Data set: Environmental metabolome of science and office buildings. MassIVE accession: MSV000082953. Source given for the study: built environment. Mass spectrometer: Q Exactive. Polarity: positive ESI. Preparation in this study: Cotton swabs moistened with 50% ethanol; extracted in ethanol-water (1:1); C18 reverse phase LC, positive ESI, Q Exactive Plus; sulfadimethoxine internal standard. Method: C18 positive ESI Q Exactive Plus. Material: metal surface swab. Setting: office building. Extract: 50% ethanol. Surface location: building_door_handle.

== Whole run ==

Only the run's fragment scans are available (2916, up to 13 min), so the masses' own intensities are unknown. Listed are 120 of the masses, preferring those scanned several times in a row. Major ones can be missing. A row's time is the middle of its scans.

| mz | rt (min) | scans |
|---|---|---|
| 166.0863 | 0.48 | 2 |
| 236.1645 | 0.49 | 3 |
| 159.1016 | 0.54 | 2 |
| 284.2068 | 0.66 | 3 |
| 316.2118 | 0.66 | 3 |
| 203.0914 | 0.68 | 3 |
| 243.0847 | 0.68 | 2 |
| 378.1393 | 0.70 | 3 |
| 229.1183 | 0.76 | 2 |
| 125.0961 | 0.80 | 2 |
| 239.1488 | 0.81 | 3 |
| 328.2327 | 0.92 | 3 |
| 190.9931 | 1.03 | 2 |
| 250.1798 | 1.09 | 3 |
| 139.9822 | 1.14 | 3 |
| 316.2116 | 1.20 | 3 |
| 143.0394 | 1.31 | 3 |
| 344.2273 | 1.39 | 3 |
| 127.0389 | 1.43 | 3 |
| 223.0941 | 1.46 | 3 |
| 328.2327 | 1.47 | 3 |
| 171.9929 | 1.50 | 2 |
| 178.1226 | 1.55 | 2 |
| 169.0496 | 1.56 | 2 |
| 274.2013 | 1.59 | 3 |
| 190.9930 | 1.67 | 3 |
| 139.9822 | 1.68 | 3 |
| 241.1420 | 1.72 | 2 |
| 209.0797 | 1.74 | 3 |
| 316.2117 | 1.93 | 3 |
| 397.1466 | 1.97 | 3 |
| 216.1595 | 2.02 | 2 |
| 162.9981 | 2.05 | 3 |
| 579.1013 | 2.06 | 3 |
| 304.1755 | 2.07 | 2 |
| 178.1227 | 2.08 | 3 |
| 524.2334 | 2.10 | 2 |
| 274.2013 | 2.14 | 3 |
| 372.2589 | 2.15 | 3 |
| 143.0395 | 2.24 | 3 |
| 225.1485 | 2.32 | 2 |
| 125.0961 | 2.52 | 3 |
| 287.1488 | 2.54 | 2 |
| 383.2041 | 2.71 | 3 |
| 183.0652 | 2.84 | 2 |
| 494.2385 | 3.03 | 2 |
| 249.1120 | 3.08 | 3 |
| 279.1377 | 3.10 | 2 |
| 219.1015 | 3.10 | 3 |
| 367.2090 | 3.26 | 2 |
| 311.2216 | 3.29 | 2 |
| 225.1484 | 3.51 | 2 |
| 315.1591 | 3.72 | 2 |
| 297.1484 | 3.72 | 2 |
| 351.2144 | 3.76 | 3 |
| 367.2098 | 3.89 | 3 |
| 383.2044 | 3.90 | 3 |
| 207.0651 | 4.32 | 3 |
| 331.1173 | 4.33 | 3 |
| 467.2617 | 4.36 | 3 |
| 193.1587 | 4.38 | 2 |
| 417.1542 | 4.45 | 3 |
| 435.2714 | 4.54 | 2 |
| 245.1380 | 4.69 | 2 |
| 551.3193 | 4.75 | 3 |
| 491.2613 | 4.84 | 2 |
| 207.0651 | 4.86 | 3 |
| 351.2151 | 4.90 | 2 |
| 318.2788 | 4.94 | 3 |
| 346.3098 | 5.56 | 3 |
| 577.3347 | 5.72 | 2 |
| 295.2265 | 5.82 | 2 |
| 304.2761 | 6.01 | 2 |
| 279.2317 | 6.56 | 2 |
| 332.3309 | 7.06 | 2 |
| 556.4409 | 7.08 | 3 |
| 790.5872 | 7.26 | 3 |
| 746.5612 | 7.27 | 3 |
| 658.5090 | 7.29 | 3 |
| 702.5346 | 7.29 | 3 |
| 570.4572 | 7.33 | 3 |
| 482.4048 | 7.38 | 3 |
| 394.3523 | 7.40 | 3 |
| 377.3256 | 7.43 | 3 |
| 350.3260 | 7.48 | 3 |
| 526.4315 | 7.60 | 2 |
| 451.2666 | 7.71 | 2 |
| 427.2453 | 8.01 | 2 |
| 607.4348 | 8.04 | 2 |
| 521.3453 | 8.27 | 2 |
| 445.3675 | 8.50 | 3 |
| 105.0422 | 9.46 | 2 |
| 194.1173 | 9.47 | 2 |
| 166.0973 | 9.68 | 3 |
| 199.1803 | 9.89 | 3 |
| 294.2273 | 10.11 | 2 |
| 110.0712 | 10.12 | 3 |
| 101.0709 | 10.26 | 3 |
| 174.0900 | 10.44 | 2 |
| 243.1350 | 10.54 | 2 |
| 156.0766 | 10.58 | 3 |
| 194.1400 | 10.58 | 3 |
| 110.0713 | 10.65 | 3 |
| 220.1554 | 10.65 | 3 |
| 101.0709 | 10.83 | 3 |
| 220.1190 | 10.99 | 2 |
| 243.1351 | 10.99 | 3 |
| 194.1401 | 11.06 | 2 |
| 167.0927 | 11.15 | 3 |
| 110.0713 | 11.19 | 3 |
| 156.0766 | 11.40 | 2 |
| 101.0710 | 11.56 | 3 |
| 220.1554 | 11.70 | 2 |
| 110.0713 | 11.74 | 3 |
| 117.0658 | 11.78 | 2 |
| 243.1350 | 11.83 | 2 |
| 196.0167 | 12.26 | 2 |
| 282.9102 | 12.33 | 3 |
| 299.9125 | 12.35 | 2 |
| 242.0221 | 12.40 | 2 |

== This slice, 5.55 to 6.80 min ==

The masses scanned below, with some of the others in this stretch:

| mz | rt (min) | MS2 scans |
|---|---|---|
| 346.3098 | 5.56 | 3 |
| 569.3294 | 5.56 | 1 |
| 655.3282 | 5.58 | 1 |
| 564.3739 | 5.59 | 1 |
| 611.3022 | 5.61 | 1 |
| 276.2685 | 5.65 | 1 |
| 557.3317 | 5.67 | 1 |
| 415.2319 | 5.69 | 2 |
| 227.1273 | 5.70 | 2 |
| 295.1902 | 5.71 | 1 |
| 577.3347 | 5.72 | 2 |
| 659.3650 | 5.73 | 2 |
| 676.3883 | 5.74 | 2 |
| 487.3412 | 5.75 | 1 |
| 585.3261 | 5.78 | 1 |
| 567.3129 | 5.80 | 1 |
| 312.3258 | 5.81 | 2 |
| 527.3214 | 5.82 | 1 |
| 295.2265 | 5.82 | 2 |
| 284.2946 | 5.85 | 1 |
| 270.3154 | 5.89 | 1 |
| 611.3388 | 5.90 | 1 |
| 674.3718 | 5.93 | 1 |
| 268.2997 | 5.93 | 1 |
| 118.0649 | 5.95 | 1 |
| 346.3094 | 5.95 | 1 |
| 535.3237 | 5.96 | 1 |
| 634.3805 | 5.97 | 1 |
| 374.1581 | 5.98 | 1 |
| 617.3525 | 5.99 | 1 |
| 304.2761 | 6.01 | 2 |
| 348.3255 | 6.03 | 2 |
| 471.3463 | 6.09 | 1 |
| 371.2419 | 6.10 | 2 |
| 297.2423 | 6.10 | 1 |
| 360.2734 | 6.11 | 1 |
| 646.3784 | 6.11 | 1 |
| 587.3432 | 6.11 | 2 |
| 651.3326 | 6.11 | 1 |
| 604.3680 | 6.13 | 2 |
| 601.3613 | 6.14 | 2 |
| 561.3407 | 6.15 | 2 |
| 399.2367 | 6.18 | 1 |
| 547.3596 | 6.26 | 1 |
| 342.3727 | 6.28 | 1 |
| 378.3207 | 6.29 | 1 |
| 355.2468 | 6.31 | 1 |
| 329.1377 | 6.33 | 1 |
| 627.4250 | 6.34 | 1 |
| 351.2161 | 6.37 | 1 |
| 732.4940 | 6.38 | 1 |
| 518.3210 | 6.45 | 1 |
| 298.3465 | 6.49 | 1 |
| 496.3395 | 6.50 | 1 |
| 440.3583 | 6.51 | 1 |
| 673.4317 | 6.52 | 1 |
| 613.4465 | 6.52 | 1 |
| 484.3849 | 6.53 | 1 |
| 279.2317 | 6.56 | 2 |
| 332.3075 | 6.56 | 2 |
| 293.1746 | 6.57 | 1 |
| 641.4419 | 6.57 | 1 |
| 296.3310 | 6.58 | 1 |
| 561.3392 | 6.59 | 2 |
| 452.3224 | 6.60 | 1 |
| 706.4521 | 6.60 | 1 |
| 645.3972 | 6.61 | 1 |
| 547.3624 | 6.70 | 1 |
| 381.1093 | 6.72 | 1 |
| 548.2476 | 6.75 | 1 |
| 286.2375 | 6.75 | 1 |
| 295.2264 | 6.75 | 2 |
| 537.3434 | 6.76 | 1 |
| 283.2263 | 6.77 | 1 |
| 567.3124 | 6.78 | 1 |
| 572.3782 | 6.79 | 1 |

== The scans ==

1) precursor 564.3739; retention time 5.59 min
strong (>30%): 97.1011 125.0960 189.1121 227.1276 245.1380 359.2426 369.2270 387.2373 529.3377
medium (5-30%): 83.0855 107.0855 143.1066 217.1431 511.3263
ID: Ion C28H54NO10+, likely [M+NH4]+ of C28H50O10; structure open. Confidence 0.95.
Fragment ions:
  529.3377 C28H49O9+
  511.3263 C28H47O8+
  387.2373 C20H35O7+
  359.2426 C19H35O6+
  245.1380 C12H21O5+
  227.1276 C12H19O4+
  217.1431 C11H21O4+
  189.1121 C9H17O4+
  143.1066 C8H15O2+
  107.0855 C8H11+
  97.1011 C7H13+
  83.0855 C6H11+

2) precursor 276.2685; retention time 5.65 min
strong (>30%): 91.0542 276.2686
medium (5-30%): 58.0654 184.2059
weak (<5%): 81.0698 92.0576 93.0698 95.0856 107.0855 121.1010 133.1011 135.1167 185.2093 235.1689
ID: The ion is C19H34N+. Confidence 1.00.
Fragment ions:
  276.2686 C19H34N+ precursor
  184.2059 C12H26N+
  91.0542 C7H7+
  58.0654 C3H8N+

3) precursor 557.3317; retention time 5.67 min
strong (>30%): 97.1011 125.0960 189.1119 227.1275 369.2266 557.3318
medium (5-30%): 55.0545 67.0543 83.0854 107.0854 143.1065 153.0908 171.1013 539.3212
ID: The ion is C29H49O10+. Confidence 0.91.
Fragment ions:
  557.3318 C29H49O10+ precursor
  539.3212 C29H47O9+
  369.2266 C20H33O6+
  227.1275 C12H19O4+
  189.1119 C9H17O4+
  171.1013 C9H15O3+
  153.0908 C9H13O2+
  143.1065 C8H15O2+
  107.0854 C8H11+
  97.1011 C7H13+
  83.0854 C6H11+
  67.0543 C5H7+
  55.0545 C4H7+

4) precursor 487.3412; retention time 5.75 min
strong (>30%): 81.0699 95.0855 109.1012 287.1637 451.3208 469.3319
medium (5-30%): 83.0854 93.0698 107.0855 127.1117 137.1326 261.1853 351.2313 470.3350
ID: The ion is C30H47O5+. Confidence 1.00.
Fragment ions:
  469.3319 C30H45O4+
  451.3208 C30H43O3+
  287.1637 C18H23O3+
  261.1853 C17H25O2+
  137.1326 C10H17+
  127.1117 C8H15O+
  109.1012 C8H13+
  107.0855 C8H11+
  95.0855 C7H11+
  93.0698 C7H9+
  83.0854 C6H11+
  81.0699 C6H9+

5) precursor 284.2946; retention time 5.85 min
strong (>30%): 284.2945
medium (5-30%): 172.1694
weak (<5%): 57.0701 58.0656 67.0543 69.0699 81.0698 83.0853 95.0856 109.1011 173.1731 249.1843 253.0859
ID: The ion is C18H38NO+. Confidence 1.00.
Fragment ions:
  284.2945 C18H38NO+ precursor
  172.1694 C10H22NO+
  109.1011 C8H13+
  95.0856 C7H11+
  81.0698 C6H9+
  57.0701 C4H9+

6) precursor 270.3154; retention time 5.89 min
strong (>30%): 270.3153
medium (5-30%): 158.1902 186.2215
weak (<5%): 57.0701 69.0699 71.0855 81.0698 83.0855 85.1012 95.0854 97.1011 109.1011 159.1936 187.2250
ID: Ion C18H40N+, likely [M]+ of C18H40N; structure open. Confidence 0.74. Likely class: Organonitrogen compounds.
Fragment ions:
  270.3153 C18H40N+ precursor
  186.2215 C12H28N+
  158.1902 C10H24N+
  97.1011 C7H13+
  85.1012 C6H13+
  83.0855 C6H11+
  71.0855 C5H11+
  69.0699 C5H9+
  57.0701 C4H9+

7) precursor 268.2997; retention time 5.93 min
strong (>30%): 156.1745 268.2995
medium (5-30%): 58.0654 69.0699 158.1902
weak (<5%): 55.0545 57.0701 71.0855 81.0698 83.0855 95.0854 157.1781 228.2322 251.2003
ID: Ion C18H38N+, likely [M]+ of C18H38N; structure open. Confidence 0.94. Likely class: Organonitrogen compounds.
Candidates for C18H38N [M]+, with the chance of each:
  CCCCCC=CC[N+](C)(C)CCCCCCCC (in silico), p=17%
  none of these, p=83%
Fragment ions:
  268.2995 C18H38N+ precursor
  158.1902 C10H24N+
  156.1745 C10H22N+
  95.0854 C7H11+
  81.0698 C6H9+
  71.0855 C5H11+
  69.0699 C5H9+
  58.0654 C3H8N+
  57.0701 C4H9+
  55.0545 C4H7+

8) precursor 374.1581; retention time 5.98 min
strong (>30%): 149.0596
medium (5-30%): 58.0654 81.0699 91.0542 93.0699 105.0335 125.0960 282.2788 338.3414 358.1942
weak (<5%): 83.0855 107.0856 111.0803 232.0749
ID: Fragments with one fitting formula: 93.0699 C7H9+, 91.0542 C7H7+, 81.0699 C6H9+, 58.0654 C3H8N+.

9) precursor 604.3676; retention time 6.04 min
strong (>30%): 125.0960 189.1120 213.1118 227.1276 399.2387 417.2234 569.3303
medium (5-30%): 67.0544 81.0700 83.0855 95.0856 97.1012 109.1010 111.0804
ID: Ion C30H54NO11+, likely [M+NH4]+ of C30H50O11; structure open. Confidence 0.97.
Fragment ions:
  569.3303 C30H49O10+
  399.2387 C21H35O7+
  227.1276 C12H19O4+
  213.1118 C11H17O4+
  189.1120 C9H17O4+
  111.0804 C7H11O+
  109.1010 C8H13+
  97.1012 C7H13+
  95.0856 C7H11+
  83.0855 C6H11+
  81.0700 C6H9+
  67.0544 C5H7+

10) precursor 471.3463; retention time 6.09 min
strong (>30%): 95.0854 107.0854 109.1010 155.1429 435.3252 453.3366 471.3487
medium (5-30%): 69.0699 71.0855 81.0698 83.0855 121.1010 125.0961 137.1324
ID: The ion is C30H47O4+. Confidence 1.00.
Fragment ions:
  471.3487 C30H47O4+ precursor
  453.3366 C30H45O3+
  435.3252 C30H43O2+
  155.1429 C10H19O+
  137.1324 C10H17+
  121.1010 C9H13+
  109.1010 C8H13+
  107.0854 C8H11+
  95.0854 C7H11+
  83.0855 C6H11+
  81.0698 C6H9+
  71.0855 C5H11+
  69.0699 C5H9+

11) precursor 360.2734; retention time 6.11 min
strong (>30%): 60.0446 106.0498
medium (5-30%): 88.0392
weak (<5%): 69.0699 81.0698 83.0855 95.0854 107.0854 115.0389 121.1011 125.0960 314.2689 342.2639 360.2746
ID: Ion C19H38NO5+, likely [M+H]+ of C19H37NO5; structure open. Confidence 0.98. Likely class: Carboxylic acids and derivatives.
Candidates for C19H37NO5 [M+H]+, with the chance of each:
  O=C(CCCCCCCCCCCCCCCO)NC(CO)C(=O)O (in silico), p=10%
  3-hydroxyhexadecanoyl serine, CCCCCCCCCCCCCC(O)CC(=O)NC(CO)C(=O)O (in silico), p=4%
  none of these, p=86%
Fragment ions:
  360.2746 C19H38NO5+ precursor
  342.2639 C19H36NO4+
  106.0498 C3H8NO3+
  88.0392 C3H6NO2+
  60.0446 C2H6NO+

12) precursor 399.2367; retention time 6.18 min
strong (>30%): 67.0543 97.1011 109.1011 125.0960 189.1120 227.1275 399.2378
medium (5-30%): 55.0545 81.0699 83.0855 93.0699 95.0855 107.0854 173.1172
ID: The ion is C21H35O7+. Possibly formed in the source. Confidence 0.94.
Fragment ions:
  399.2378 C21H35O7+ precursor
  227.1275 C12H19O4+
  189.1120 C9H17O4+
  173.1172 C9H17O3+
  109.1011 C8H13+
  107.0854 C8H11+
  97.1011 C7H13+
  95.0855 C7H11+
  93.0699 C7H9+
  83.0855 C6H11+
  81.0699 C6H9+
  67.0543 C5H7+
  55.0545 C4H7+

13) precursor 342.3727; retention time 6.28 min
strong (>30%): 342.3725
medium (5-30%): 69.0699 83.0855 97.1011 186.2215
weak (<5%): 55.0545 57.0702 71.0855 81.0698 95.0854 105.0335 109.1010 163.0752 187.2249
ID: The ion is C22H48NO+. Confidence 0.99.
Fragment ions:
  342.3725 C22H48NO+ precursor
  186.2215 C12H28N+
  97.1011 C7H13+
  95.0854 C7H11+
  83.0855 C6H11+
  81.0698 C6H9+
  71.0855 C5H11+
  69.0699 C5H9+
  57.0702 C4H9+
  55.0545 C4H7+

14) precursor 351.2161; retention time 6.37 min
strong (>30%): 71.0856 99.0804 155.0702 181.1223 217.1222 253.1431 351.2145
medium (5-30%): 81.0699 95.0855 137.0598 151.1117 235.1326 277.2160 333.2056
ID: Ion formula probably C20H31O5+. Confidence 0.79.
Fragment ions:
  351.2145 C20H31O5+ precursor
  333.2056 C20H29O4+
  277.2160 C18H29O2+
  253.1431 C14H21O4+
  235.1326 C14H19O3+
  217.1222 C14H17O2+
  181.1223 C11H17O2+
  155.0702 C8H11O3+
  151.1117 C10H15O+
  137.0598 C8H9O2+
  99.0804 C6H11O+
  95.0855 C7H11+
  81.0699 C6H9+
  71.0856 C5H11+

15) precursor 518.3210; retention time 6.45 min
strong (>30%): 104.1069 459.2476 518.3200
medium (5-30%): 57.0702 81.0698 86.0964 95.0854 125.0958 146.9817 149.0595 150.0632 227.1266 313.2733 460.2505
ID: Tentative: LPC 16:0 (C24H50NO7P, [M+Na]+).
Fragment ions:
  518.3200 C24H50NNaO7P+ precursor
  459.2476 C21H41NaO7P+
  313.2733 C19H37O3+
  146.9817 C2H5NaO4P+
  104.1069 C5H14NO+
  95.0854 C7H11+
  86.0964 C5H12N+
  81.0698 C6H9+
  57.0702 C4H9+

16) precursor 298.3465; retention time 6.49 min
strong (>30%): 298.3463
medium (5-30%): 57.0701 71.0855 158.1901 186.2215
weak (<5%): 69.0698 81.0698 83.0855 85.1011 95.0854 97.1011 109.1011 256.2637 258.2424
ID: The ion is C20H44N+. Confidence 0.98. Likely class: Organonitrogen compounds.
Fragment ions:
  298.3463 C20H44N+ precursor
  186.2215 C12H28N+
  158.1901 C10H24N+
  97.1011 C7H13+
  85.1011 C6H13+
  83.0855 C6H11+
  71.0855 C5H11+
  69.0698 C5H9+
  57.0701 C4H9+

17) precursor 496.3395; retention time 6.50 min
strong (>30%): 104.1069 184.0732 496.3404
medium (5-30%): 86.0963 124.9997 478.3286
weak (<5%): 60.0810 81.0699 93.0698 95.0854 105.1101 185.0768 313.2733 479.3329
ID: Comes out with scan 15, and together they fit one molecule, C24H50NO7P, as [M+Na]+ there and [M+H]+ here. Fragments are those of a lysophosphatidylcholine. Mass fits LPC 16:0, C24H50NO7P, as [M+H]+.
Fragment ions:
  496.3404 C24H51NO7P+ precursor
  478.3286 C24H49NO6P+
  184.0732 C5H15NO4P+
  124.9997 C2H6O4P+
  104.1069 C5H14NO+
  86.0963 C5H12N+
  60.0810 C3H10N+

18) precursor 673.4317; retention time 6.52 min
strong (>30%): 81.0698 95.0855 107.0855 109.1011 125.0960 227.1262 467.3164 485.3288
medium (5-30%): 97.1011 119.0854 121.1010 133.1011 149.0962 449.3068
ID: Ranked ion formulas (unconfirmed): C40H57N4O5+, score 0.12. Fragments with one fitting formula: 149.0962 C10H13O+, 133.1011 C10H13+, 121.1010 C9H13+, 119.0854 C9H11+, 109.1011 C8H13+, 107.0855 C8H11+, 97.1011 C7H13+, 95.0855 C7H11+, 81.0698 C6H9+.

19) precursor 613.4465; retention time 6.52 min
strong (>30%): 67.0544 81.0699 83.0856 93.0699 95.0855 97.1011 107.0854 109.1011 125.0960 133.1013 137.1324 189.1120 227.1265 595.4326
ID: Ion formula probably C38H61O6+. Confidence 0.56.
Fragment ions:
  189.1120 C9H17O4+
  137.1324 C10H17+
  133.1013 C10H13+
  109.1011 C8H13+
  107.0854 C8H11+
  97.1011 C7H13+
  95.0855 C7H11+
  93.0699 C7H9+
  83.0856 C6H11+
  81.0699 C6H9+
  67.0544 C5H7+

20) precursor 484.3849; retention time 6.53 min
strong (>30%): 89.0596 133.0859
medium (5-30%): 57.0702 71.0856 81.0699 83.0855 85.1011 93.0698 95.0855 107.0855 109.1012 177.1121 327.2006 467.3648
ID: Ion C24H54NO8+, likely [M+NH4]+ of C24H50O8; structure open. Confidence 0.95.
Candidates for C24H50O8 [M+NH4]+, with the chance of each:
  CCCCCCCCCCOCCOCCOCCOCCOCCOCCOCCO, p=50%
  none of these, p=50%
Fragment ions:
  327.2006 C14H31O8+
  177.1121 C8H17O4+
  133.0859 C6H13O3+
  109.1012 C8H13+
  107.0855 C8H11+
  95.0855 C7H11+
  93.0698 C7H9+
  89.0596 C4H9O2+
  85.1011 C6H13+
  83.0855 C6H11+
  81.0699 C6H9+
  71.0856 C5H11+
  57.0702 C4H9+

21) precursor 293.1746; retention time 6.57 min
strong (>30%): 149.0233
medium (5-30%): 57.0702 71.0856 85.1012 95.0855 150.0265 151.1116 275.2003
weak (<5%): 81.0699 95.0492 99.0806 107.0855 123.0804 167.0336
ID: Ion C17H25O4+, likely [M+H]+ of C17H24O4; structure open. Confidence 0.99.
Fragment ions:
  151.1116 C10H15O+
  149.0233 C8H5O3+
  123.0804 C8H11O+
  95.0855 C7H11+
  85.1012 C6H13+
  81.0699 C6H9+
  71.0856 C5H11+
  57.0702 C4H9+

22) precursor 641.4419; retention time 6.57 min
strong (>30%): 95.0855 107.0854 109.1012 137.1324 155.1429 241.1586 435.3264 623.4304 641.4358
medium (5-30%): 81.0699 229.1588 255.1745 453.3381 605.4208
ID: Best formula C39H60O7 as [M+H]+; not identified further.
Fragment ions:
  641.4358 C39H61O7+ precursor
  623.4304 C39H59O6+
  605.4208 C39H57O5+
  435.3264 C30H43O2+
  255.1745 C18H23O+
  241.1586 C17H21O+
  229.1588 C16H21O+
  155.1429 C10H19O+
  137.1324 C10H17+
  109.1012 C8H13+
  107.0854 C8H11+
  95.0855 C7H11+
  81.0699 C6H9+

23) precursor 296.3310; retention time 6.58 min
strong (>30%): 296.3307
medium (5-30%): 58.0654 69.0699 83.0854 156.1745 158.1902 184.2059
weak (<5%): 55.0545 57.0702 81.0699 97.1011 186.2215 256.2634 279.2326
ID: Ion C20H42N+, likely [M]+ of C20H42N; structure open. Confidence 0.84.
Candidates, with the chance of each:
  C=CCCCCCCCC[N+](C)(C)CCCCCCCC as [M]+ (in silico), p=17%
  N-[(E)-dec-2-enyl]decan-1-amine, CCCCCCCC=CCNCCCCCCCCCC as [M+H]+, p=5%
  N,N-dimethyloctadec-9-en-1-amine, CCCCCCCCC=CCCCCCCCCN(C)C as [M+H]+, p=4%
  none of these, p=74%
Fragment ions:
  296.3307 C20H42N+ precursor
  186.2215 C12H28N+
  184.2059 C12H26N+
  158.1902 C10H24N+
  156.1745 C10H22N+
  97.1011 C7H13+
  83.0854 C6H11+
  81.0699 C6H9+
  69.0699 C5H9+
  58.0654 C3H8N+
  57.0702 C4H9+
  55.0545 C4H7+

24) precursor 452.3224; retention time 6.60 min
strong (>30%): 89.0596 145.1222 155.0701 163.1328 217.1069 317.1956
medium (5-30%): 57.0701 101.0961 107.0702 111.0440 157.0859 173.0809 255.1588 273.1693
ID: [M+NH4]+ of C22H42O8; best candidate, uncertain: Bis[2-(2-butoxyethoxy)ethyl] hexandioate, CCCCOCCOCCOC(=O)CCCCC(=O)OCCOCCOCCCC. Confidence 0.69.
Candidates for C22H42O8 [M+NH4]+, with the chance of each:
  Bis[2-(2-butoxyethoxy)ethyl] hexandioate, CCCCOCCOCCOC(=O)CCCCC(=O)OCCOCCOCCCC, p=69%
  none of these, p=31%
Fragment ions:
  217.1069 C10H17O5+
  173.0809 C8H13O4+
  163.1328 C8H19O3+
  157.0859 C8H13O3+
  155.0701 C8H11O3+
  145.1222 C8H17O2+
  111.0440 C6H7O2+
  107.0702 C4H11O3+
  101.0961 C6H13O+
  89.0596 C4H9O2+
  57.0701 C4H9+

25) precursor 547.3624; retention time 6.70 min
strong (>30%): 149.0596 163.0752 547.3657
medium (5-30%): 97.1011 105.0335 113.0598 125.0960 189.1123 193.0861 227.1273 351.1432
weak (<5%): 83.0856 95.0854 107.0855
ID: Level 4: C32H51O7+.
Fragment ions:
  547.3657 C32H51O7+ precursor
  351.1432 C18H23O7+
  227.1273 C12H19O4+
  193.0861 C11H13O3+
  189.1123 C9H17O4+
  163.0752 C10H11O2+
  149.0596 C9H9O2+
  113.0598 C6H9O2+
  107.0855 C8H11+
  105.0335 C7H5O+
  97.1011 C7H13+
  95.0854 C7H11+
  83.0856 C6H11+

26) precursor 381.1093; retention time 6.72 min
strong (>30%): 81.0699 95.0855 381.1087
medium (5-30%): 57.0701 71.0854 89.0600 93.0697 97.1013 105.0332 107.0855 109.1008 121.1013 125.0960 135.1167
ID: Best formula C20H22O5 as [M+K]+; not identified further.
Fragment ions:
  381.1087 C20H22KO5+ precursor
  135.1167 C10H15+
  121.1013 C9H13+
  109.1008 C8H13+
  107.0855 C8H11+
  105.0332 C7H5O+
  97.1013 C7H13+
  95.0855 C7H11+
  93.0697 C7H9+
  81.0699 C6H9+
  71.0854 C5H11+
  57.0701 C4H9+

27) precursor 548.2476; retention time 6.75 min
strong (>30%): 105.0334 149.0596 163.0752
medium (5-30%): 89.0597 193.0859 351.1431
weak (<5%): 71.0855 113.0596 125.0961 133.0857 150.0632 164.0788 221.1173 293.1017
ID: Ion C28H38NO10+, likely [M+NH4]+ of C28H34O10; structure open. Confidence 0.95. Likely class: Benzene and substituted derivatives.
Fragment ions:
  351.1431 C18H23O7+
  193.0859 C11H13O3+
  163.0752 C10H11O2+
  149.0596 C9H9O2+
  113.0596 C6H9O2+
  105.0334 C7H5O+
  89.0597 C4H9O2+

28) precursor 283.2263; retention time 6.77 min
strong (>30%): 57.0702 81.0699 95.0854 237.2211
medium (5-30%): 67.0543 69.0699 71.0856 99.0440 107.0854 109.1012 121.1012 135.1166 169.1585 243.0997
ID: The ion is C17H31O3+. Confidence 0.99.
Fragment ions:
  237.2211 C16H29O+
  169.1585 C11H21O+
  135.1166 C10H15+
  121.1012 C9H13+
  109.1012 C8H13+
  107.0854 C8H11+
  99.0440 C5H7O2+
  95.0854 C7H11+
  81.0699 C6H9+
  71.0856 C5H11+
  69.0699 C5H9+
  67.0543 C5H7+
  57.0702 C4H9+

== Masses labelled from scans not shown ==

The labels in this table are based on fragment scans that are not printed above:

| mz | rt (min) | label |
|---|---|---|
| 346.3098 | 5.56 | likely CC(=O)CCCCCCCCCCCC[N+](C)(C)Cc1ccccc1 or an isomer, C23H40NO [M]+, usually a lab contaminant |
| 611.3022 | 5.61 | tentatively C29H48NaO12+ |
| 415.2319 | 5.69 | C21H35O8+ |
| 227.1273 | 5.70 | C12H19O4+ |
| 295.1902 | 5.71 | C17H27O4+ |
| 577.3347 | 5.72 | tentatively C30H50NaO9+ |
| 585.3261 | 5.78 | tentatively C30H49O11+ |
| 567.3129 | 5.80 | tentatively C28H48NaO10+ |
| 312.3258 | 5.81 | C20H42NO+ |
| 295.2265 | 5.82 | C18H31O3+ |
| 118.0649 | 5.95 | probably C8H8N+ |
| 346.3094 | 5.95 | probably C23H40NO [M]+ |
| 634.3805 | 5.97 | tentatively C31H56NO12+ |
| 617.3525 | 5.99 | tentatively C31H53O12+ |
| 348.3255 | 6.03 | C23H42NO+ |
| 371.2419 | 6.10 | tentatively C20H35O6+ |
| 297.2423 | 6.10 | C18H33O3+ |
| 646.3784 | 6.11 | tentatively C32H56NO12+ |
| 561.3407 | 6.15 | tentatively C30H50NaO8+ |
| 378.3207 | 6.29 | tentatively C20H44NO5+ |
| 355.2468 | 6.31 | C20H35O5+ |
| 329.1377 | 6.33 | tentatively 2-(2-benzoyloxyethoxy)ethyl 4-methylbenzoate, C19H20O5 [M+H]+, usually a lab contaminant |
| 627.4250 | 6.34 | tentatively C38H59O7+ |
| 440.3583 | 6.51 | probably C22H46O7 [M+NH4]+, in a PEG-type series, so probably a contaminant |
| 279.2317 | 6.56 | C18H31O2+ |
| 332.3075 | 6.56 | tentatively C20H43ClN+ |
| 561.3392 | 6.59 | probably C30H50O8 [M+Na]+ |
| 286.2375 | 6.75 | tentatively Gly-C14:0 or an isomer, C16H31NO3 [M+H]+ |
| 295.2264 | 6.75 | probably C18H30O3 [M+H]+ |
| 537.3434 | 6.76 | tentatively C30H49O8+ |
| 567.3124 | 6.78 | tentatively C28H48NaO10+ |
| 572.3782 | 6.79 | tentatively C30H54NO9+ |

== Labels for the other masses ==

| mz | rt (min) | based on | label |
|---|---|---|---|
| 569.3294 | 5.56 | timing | probably [M+Na]+ of the molecule that gives 564.3739 (C28H50O10) |
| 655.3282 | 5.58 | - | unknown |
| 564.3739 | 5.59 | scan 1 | probably C28H50O10 [M+NH4]+ |
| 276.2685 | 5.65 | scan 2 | C19H34N+ |
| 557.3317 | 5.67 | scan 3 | C29H49O10+ |
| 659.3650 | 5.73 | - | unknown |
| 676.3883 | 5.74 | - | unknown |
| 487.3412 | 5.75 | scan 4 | C30H47O5+ |
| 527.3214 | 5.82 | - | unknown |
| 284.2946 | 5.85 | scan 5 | C18H38NO+ |
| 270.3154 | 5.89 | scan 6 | probably C18H40N [M]+ |
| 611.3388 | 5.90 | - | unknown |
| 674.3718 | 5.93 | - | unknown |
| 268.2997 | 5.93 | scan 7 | probably C18H38N [M]+ |
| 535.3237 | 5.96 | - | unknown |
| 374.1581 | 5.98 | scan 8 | unknown |
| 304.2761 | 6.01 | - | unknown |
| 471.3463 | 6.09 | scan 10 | C30H47O4+ |
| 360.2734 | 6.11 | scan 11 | probably C19H37NO5 [M+H]+ |
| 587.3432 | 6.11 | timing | probably [M+H]+ of the molecule that gives 604.3680 (C30H50O11) |
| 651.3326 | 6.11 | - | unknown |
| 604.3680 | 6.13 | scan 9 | probably C30H50O11 [M+NH4]+ |
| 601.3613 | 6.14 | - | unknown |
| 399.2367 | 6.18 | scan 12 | C21H35O7+ |
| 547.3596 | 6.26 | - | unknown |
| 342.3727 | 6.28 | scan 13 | C22H48NO+ |
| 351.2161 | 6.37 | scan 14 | tentatively C20H31O5+ |
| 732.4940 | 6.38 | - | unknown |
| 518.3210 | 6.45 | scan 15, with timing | probably [M+Na]+ of the molecule that gives 496.3395 (LPC 16:0) |
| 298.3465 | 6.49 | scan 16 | C20H44N+ |
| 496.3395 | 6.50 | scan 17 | LPC 16:0, C24H50NO7P [M+H]+ |
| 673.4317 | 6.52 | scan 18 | unknown |
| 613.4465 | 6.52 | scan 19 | tentatively C38H61O6+ |
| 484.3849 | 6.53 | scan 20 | probably C24H50O8 [M+NH4]+, in a PEG-type series, so probably a contaminant |
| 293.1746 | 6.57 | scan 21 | probably C17H24O4 [M+H]+ |
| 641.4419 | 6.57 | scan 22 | probably C39H60O7 [M+H]+ |
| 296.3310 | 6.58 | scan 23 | probably C20H42N [M]+ |
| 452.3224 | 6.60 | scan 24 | tentatively Bis[2-(2-butoxyethoxy)ethyl] hexandioate, C22H42O8 [M+NH4]+, usually a lab contaminant |
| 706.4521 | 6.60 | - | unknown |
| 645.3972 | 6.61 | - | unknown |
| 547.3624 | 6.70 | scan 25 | C32H51O7+ |
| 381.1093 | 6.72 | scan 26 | probably C20H22O5 [M+K]+ |
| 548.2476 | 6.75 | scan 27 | probably C28H34O10 [M+NH4]+ |
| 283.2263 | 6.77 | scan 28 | C17H31O3+ |

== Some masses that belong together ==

- At 5.59 min, 2 masses probably come from one molecule, C28H50O10: 564.3739 [M+NH4]+ and 569.3294 [M+Na]+.
- At 6.13 min, 2 masses probably come from one molecule, C30H50O11: 604.3680 [M+NH4]+ and 587.3432 [M+H]+.
- At 6.50 min, 2 masses probably come from one molecule, LPC 16:0 (C24H50NO7P): 496.3395 [M+H]+ and 518.3210 [M+Na]+.